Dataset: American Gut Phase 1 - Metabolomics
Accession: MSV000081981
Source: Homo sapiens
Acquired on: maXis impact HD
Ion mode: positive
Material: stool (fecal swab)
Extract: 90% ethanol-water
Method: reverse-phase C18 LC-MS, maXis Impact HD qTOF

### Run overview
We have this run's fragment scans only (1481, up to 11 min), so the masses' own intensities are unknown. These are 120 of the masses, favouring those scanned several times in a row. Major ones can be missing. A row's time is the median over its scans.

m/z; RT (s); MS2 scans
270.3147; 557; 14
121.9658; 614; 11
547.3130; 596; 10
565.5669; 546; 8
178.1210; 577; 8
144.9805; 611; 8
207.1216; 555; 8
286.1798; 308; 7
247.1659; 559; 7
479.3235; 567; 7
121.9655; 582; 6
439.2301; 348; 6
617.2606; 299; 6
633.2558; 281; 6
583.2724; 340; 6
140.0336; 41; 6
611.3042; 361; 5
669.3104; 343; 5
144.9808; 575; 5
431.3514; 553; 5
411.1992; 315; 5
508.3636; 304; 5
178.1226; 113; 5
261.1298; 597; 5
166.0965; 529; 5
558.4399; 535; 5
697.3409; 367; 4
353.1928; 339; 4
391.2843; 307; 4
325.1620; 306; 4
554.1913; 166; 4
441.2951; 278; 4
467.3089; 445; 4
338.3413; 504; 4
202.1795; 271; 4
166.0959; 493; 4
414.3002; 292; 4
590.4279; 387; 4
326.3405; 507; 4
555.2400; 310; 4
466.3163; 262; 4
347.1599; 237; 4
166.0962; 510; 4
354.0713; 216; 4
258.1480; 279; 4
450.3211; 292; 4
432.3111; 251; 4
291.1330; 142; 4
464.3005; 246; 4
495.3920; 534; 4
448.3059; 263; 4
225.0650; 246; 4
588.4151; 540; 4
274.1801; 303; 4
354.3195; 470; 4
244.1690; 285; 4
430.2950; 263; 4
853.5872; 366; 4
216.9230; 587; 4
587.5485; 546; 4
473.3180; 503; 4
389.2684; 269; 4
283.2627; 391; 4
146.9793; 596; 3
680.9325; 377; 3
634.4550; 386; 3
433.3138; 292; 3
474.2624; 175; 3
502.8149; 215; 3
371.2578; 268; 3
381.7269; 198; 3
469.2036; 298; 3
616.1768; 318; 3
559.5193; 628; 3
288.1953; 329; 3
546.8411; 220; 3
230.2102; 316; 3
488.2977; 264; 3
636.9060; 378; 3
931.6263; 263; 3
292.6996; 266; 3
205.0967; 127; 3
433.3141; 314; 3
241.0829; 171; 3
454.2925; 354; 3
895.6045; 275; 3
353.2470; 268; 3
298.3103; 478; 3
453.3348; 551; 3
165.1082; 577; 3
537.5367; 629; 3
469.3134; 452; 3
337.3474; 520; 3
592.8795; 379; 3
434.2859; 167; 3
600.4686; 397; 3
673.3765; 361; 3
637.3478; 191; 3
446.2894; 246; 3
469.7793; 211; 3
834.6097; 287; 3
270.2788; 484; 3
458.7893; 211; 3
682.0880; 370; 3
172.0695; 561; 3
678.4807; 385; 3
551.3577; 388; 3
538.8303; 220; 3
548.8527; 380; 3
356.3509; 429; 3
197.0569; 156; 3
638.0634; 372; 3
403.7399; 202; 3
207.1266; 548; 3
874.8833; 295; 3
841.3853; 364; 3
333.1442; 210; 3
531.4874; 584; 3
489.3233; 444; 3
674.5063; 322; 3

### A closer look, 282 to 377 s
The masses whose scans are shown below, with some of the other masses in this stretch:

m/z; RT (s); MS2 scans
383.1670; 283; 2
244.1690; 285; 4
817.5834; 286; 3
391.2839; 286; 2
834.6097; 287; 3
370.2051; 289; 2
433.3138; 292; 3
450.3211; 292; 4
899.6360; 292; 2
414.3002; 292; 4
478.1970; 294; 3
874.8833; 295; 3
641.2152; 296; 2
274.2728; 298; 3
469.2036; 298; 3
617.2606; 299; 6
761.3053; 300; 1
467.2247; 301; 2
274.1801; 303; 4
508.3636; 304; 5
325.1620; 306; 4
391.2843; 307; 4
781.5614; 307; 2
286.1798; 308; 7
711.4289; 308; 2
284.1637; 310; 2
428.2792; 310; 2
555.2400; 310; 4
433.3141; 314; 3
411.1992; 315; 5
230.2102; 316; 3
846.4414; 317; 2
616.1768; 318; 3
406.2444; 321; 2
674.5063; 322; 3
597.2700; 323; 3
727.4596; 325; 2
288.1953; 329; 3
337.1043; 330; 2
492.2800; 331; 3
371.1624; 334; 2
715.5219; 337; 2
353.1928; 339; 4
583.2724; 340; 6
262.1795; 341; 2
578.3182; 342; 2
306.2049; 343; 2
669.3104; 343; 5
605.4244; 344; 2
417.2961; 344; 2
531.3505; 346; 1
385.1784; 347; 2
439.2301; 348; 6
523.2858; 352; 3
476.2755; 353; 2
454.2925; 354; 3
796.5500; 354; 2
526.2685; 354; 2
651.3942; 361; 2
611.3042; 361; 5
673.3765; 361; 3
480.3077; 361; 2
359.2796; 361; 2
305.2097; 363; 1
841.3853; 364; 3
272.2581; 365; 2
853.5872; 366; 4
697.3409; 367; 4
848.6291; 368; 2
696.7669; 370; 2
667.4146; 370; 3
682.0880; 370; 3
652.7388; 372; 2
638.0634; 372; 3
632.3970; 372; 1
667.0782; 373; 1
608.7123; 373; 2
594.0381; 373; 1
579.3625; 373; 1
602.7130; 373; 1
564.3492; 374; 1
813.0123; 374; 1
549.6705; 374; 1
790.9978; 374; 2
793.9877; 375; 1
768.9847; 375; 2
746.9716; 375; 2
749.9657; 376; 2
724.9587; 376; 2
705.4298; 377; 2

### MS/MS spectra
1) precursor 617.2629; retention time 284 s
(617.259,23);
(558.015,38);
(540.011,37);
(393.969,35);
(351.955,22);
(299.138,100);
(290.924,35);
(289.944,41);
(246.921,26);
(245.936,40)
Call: Best ion formula, uncertain: C33H37N4O8+. This scan alone may not settle the call. Much of the strong signal is not assigned to this ion.

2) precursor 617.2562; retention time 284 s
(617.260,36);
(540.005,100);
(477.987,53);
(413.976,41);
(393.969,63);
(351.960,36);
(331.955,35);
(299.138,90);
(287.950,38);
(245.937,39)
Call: Best ion formula, uncertain: C33H37N4O8+. This scan alone may not settle the call. Much of the strong signal is not assigned to this ion.

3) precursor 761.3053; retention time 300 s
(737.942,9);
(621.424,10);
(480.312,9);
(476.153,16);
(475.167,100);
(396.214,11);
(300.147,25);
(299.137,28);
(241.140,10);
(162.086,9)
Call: Best ion formula, uncertain: C39H45N4O12+. This scan alone may not settle the call. Estimated probability 0.71.
Ranked candidates for C39H44N4O12 [M+H]+: 13% Bilirubin glucuronide, C=CC1=C(C)C(=Cc2[nH]c(Cc3[nH]c(C=C4NC(=O)C(C)=C4C=C)c(C)c3CCC(=O)O)c(CCC(=O)OC3OC(C(=O)O)C(O)C(O)C3O)c2C)NC1=O; 9% mono(glucosyluronic acid)bilirubin, C=CC1=C(C)C(=Cc2[nH]c(Cc3[nH]c(C=C4NC(=O)C(C)=C4C=C)c(C)c3CCC(=O)OC3OC(C(=O)O)C(O)C(O)C3O)c(CCC(=O)O)c2C)NC1=O; 3% C=CC1=C(C)C(=Cc2[nH]c(Cc3[nH]c(C=C4NC(=O)C(C)=C4C=C)c(C)c3CCC(=O)O)c(CCC(=O)OC3C(O)OC(C(=O)O)C(O)C3O)c2C)NC1=O; 75% something else
Peaks: 476.153 C23H26NO10+; 300.147 C17H20N2O3+•; 299.137 C17H19N2O3+; 241.140 C11H19N3O3+•; 162.086 C5H12N3O3+

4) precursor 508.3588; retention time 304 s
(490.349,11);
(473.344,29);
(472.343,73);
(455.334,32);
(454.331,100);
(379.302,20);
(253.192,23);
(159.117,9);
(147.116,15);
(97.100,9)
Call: Low-mass fragments fit 159.117 C12H15+, 147.116 C11H15+. Formula: undetermined. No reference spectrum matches.

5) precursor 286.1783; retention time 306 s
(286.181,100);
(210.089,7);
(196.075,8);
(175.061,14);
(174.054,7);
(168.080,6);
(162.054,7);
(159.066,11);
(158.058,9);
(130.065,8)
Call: Formula: undetermined. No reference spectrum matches.

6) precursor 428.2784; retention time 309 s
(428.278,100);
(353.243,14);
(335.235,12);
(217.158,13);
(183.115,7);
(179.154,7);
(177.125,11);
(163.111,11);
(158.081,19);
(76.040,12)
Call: Best ion formula, uncertain: C26H38NO4+.

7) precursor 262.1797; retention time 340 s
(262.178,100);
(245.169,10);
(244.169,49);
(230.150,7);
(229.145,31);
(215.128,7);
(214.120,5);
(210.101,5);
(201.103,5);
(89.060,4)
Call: Losses from the precursor: H2O to 244.169. Low-mass fragments fit 89.060 C4H9O2+. Formula candidates: C16H24NO2+ 0.91. The first would be C16H23NO2 as [M+H]+. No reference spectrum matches.

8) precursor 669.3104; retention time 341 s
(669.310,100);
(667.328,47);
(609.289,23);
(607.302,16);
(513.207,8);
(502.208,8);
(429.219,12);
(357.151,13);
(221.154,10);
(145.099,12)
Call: Best ion formula, uncertain: C31H50NaO14+. This scan alone may not settle the call.

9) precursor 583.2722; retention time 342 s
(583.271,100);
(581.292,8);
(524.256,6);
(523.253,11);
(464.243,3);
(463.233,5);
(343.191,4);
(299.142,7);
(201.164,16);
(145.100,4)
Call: Best ion formula, uncertain: C27H44NaO12+. This scan alone may not settle the call. Estimated probability 0.84.
Peaks: 583.271 C27H44NaO12+ (precursor); 524.256 C25H41NaO10+•; 523.253 C27H39O10+; 463.233 C25H35O8+; 299.142 C22H19O+; 201.164 C15H21+

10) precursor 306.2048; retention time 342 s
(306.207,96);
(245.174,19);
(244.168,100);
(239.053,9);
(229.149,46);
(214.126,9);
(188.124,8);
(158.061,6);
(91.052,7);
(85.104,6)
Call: C18H28NO3+; most likely C18H27NO3 as [M+H]+. No structure assigned. This scan alone may not settle the call. Estimated probability 0.81.
Ranked candidates for C18H27NO3 [M+H]+: 38% Droxypropine, CCC(=O)C1(c2ccccc2)CCN(CCOCCO)CC1; 62% something else
Peaks: 306.207 C18H28NO3+ (precursor); 244.168 C16H22NO+

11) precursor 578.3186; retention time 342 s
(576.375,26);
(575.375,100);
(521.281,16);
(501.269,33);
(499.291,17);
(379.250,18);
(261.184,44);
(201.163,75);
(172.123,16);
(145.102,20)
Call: Best ion formula, uncertain: C27H48NO12+. This scan alone may not settle the call.

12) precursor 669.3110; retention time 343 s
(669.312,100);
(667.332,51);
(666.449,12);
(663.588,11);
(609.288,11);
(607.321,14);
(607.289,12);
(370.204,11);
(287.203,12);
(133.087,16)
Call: Losses from the precursor: C2H4O2 to 609.288. Formula: undetermined. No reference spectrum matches.

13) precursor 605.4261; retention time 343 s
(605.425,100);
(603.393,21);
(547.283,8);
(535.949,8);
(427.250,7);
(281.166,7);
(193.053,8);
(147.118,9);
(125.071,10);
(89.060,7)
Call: Low-mass fragments fit 125.071 C6H9N2O+, 89.060 C4H9O2+. Formula: undetermined. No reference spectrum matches.

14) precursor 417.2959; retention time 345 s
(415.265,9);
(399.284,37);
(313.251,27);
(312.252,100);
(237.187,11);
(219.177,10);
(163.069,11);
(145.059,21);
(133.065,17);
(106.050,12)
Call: Best ion formula, uncertain: C21H41N2O6+. Estimated probability 0.55.
Peaks: 399.284 C21H39N2O5+; 312.252 C18H34NO3+; 133.065 C9H9O+; 106.050 C3H8NO3+

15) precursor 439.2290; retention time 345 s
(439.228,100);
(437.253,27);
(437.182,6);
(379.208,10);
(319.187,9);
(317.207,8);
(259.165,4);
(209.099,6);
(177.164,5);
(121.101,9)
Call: Best ion formula, uncertain: C21H36NaO8+.

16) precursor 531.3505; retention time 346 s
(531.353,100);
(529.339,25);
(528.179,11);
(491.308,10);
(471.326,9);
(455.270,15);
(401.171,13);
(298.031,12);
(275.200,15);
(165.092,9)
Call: Formula: undetermined. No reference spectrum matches.

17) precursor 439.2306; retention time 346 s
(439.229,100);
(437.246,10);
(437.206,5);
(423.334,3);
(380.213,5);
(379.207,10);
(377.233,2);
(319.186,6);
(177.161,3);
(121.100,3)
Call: Best ion formula, uncertain: C21H36NaO8+. This scan alone may not settle the call.

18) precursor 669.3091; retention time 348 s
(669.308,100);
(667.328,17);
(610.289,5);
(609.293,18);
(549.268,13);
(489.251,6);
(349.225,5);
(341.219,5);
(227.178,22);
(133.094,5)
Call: Best ion formula, uncertain: C31H50NaO14+. This scan alone may not settle the call.

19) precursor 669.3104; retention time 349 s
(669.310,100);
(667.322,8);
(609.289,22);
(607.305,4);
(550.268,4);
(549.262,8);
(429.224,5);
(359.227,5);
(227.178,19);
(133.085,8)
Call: Best ion formula, uncertain: C31H50NaO14+. This scan alone may not settle the call. Estimated probability 0.81.
Peaks: 669.310 C31H50NaO14+ (precursor); 607.305 C30H48NaO11+; 429.224 C23H34NaO6+; 227.178 C17H23+; 133.085 C6H13O3+

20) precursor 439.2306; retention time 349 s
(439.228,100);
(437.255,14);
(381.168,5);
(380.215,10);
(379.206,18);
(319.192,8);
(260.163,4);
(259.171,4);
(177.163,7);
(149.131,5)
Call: Best ion formula, uncertain: C21H36NaO8+.

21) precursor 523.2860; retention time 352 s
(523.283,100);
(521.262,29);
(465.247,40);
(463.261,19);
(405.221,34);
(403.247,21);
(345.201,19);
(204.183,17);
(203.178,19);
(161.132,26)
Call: Best ion formula, uncertain: C26H44NaO9+. This scan alone may not settle the call.

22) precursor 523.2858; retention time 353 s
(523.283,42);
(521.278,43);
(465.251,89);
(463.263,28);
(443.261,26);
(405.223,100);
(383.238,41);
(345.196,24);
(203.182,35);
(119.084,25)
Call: Best ion formula, uncertain: C26H44NaO9+. This scan alone may not settle the call.

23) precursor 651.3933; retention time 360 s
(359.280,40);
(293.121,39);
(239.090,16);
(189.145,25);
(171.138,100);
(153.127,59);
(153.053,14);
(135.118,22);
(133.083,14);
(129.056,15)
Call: C32H59O13+; most likely C32H58O13 as [M+H]+. No structure assigned. Estimated probability 0.95.
Ranked candidates for C32H58O13 [M+H]+: 18% Rha-Rha-C10-C10, CCCCCCCC(CC(=O)O)OC(=O)CC(CCCCCCC)OC1OC(C)C(O)C(O)C1OC1OC(C)C(O)C(O)C1O; 7% CCCCCCCC(CC(=O)O)OC(=O)CC(CCCCCCC)OC1OC(C)C(O)C(OC2OC(C)C(O)C(O)C2O)C1O; 75% something else
Peaks: 359.280 C20H39O5+; 293.121 C12H21O8+; 239.090 C12H15O5+; 171.138 C10H19O2+; 153.127 C10H17O+

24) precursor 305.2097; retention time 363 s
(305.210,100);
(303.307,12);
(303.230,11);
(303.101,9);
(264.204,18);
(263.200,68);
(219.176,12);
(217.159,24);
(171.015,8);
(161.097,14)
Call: Composition C19H29O3+; not identified further. This scan alone may not settle the call.

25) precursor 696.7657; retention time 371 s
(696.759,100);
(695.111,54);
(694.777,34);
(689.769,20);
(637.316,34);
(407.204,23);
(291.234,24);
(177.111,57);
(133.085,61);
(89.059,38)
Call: Low-mass fragments fit 89.059 C4H9O2+. Formula: undetermined. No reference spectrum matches.

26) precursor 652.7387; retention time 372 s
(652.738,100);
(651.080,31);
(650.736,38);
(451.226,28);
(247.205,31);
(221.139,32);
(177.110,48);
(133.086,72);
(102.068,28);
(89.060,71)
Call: Low-mass fragments fit 133.086 C6H13O3+, 89.060 C4H9O2+. Formula: undetermined. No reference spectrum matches.

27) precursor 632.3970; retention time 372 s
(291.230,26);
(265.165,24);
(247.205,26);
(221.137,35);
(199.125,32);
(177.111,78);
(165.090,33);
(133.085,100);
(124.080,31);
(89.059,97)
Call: Best ion formula, uncertain: C32H58NO11+. This scan alone may not settle the call. Estimated probability 0.75.
Peaks: 291.230 C19H31O2+; 265.165 C12H25O6+; 247.205 C17H27O+; 221.137 C10H21O5+; 165.090 C10H13O2+; 133.085 C6H13O3+; 89.059 C4H9O2+

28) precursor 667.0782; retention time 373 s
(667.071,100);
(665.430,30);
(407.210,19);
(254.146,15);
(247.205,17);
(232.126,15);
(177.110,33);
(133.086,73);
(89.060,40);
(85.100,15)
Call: Low-mass fragments fit 89.060 C4H9O2+. Formula: undetermined. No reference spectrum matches.

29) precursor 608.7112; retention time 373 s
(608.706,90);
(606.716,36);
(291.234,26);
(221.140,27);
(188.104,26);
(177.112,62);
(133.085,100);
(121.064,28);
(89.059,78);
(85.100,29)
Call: Low-mass fragments fit 89.059 C4H9O2+, 85.100 C6H13+. Formula: undetermined. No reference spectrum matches.

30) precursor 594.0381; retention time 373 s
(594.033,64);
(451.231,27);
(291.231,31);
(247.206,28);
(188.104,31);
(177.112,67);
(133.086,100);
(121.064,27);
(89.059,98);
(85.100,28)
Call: Low-mass fragments fit 133.086 C6H13O3+, 89.059 C4H9O2+, 85.100 C6H13+. Formula: undetermined. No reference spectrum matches.

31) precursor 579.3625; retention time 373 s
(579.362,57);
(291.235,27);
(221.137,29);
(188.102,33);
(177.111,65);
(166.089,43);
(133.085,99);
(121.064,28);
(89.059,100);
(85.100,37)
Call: Low-mass fragments fit 89.059 C4H9O2+, 85.100 C6H13+. Formula: undetermined. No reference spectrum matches.

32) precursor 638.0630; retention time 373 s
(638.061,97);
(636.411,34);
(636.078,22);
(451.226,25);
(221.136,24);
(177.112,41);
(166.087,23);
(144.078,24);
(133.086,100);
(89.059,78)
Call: Low-mass fragments fit 133.086 C6H13O3+, 89.059 C4H9O2+. Formula: undetermined. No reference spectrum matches.

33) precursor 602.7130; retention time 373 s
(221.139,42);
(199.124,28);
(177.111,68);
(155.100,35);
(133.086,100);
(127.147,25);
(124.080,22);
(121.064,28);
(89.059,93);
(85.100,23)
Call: Low-mass fragments fit 133.086 C6H13O3+, 127.147 C9H19+, 89.059 C4H9O2+, 85.100 C6H13+. Formula: undetermined. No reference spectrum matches.

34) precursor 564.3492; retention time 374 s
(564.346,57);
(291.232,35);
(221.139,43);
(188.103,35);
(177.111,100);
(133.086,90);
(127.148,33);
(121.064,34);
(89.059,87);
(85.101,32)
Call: Low-mass fragments fit 133.086 C6H13O3+, 127.148 C9H19+, 89.059 C4H9O2+, 85.101 C6H13+. Formula: undetermined. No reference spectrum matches.

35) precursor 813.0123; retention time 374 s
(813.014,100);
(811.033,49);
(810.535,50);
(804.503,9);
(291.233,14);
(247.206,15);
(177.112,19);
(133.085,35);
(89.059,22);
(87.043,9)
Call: Low-mass fragments fit 89.059 C4H9O2+, 87.043 C4H7O2+. Formula: undetermined. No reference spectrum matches.

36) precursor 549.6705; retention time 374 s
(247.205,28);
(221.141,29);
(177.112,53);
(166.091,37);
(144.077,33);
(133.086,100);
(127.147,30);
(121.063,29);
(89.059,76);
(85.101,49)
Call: Low-mass fragments fit 133.086 C6H13O3+, 89.059 C4H9O2+, 85.101 C6H13+. Formula: undetermined. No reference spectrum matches.

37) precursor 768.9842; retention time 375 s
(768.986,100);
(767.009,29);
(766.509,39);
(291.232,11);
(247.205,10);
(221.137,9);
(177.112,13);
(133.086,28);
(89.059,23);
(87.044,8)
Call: Low-mass fragments fit 133.086 C6H13O3+, 89.059 C4H9O2+, 87.044 C4H7O2+. Formula: undetermined. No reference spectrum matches.

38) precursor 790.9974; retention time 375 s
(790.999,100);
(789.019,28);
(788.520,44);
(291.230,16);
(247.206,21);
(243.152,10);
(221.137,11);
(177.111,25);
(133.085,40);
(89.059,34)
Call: Low-mass fragments fit 89.059 C4H9O2+. Formula: undetermined. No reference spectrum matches.

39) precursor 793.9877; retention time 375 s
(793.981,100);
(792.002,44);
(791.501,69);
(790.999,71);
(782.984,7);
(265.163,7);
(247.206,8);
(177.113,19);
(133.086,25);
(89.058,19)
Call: Low-mass fragments fit 133.086 C6H13O3+. Formula: undetermined. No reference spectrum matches.

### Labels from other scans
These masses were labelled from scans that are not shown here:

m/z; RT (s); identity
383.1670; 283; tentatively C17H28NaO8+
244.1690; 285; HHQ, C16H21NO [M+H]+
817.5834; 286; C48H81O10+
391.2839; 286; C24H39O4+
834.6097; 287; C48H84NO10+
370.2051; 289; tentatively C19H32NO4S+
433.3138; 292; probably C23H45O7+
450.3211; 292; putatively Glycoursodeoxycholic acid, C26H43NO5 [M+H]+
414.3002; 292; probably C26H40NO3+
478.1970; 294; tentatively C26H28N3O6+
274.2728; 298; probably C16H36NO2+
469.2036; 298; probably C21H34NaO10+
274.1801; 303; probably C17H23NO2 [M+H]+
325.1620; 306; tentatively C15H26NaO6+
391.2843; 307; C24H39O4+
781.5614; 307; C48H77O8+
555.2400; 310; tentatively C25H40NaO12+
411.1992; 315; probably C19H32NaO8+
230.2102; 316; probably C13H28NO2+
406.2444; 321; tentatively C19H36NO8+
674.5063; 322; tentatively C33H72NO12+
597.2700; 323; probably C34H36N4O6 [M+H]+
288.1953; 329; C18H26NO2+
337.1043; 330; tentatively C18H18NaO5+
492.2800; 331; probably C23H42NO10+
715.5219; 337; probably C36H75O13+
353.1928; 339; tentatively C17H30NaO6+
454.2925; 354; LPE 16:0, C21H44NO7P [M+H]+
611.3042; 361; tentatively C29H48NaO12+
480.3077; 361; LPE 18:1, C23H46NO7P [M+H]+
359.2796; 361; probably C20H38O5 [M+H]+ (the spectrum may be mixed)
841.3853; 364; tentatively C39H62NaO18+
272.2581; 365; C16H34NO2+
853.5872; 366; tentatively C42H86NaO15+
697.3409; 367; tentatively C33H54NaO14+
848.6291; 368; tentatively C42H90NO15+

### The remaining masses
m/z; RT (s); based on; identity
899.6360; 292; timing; probably [2M+H]+ of the molecule that gives 450.3211 (putatively Glycoursodeoxycholic acid)
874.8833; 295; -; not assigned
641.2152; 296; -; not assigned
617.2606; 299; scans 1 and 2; tentatively C33H37N4O8+ (the spectrum may be mixed)
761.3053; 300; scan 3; tentatively C39H45N4O12+
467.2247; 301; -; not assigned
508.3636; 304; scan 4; not assigned
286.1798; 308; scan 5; not assigned
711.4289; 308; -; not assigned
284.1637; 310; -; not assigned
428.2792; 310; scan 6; tentatively C26H38NO4+
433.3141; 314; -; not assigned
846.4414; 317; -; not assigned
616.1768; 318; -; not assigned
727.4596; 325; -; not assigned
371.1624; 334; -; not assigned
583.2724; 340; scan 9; tentatively C27H44NaO12+
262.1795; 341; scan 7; not assigned
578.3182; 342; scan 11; tentatively C27H48NO12+
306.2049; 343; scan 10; probably C18H27NO3 [M+H]+
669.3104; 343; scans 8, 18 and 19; tentatively C31H50NaO14+
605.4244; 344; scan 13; not assigned
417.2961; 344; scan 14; tentatively C21H41N2O6+
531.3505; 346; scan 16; not assigned
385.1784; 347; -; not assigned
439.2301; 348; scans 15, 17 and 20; tentatively C21H36NaO8+
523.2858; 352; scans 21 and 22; tentatively C26H44NaO9+
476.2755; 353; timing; probably [M+Na]+ of the molecule that gives 454.2925 (LPE 16:0)
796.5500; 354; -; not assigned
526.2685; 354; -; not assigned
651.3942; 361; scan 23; probably C32H58O13 [M+H]+
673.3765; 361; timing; probably [M+Na]+ of the molecule that gives 651.3942 (C32H58O13)
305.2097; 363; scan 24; probably C19H29O3+
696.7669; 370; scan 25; not assigned
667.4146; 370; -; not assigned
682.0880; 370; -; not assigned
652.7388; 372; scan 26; not assigned
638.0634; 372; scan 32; not assigned
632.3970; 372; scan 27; tentatively C32H58NO11+
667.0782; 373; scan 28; not assigned
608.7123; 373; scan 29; not assigned
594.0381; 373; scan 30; not assigned
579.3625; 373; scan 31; not assigned
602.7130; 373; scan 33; not assigned
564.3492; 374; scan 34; not assigned
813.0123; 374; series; probably a PEG-type polymer or detergent, in a series 44.026 Da apart in neutral mass
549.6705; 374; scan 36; not assigned
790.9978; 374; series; probably a PEG-type polymer or detergent, in a series 44.026 Da apart in neutral mass
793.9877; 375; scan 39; not assigned
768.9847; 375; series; probably a PEG-type polymer or detergent, in a series 44.026 Da apart in neutral mass
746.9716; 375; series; probably a PEG-type polymer or detergent, in a series 44.026 Da apart in neutral mass
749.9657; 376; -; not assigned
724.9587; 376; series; probably a PEG-type polymer or detergent, in a series 44.026 Da apart in neutral mass
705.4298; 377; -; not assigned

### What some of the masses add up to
- At 292 s, 2 masses probably come from one molecule, putatively Glycoursodeoxycholic acid (C26H43NO5): 450.3211 [M+H]+ and 899.6360 [2M+H]+.
- At 354 s, 2 masses probably come from one molecule, LPE 16:0 (C21H44NO7P): 454.2925 [M+H]+ and 476.2755 [M+Na]+.
- At 361 s, 2 masses probably come from one molecule, C32H58O13: 651.3942 [M+H]+ and 673.3765 [M+Na]+.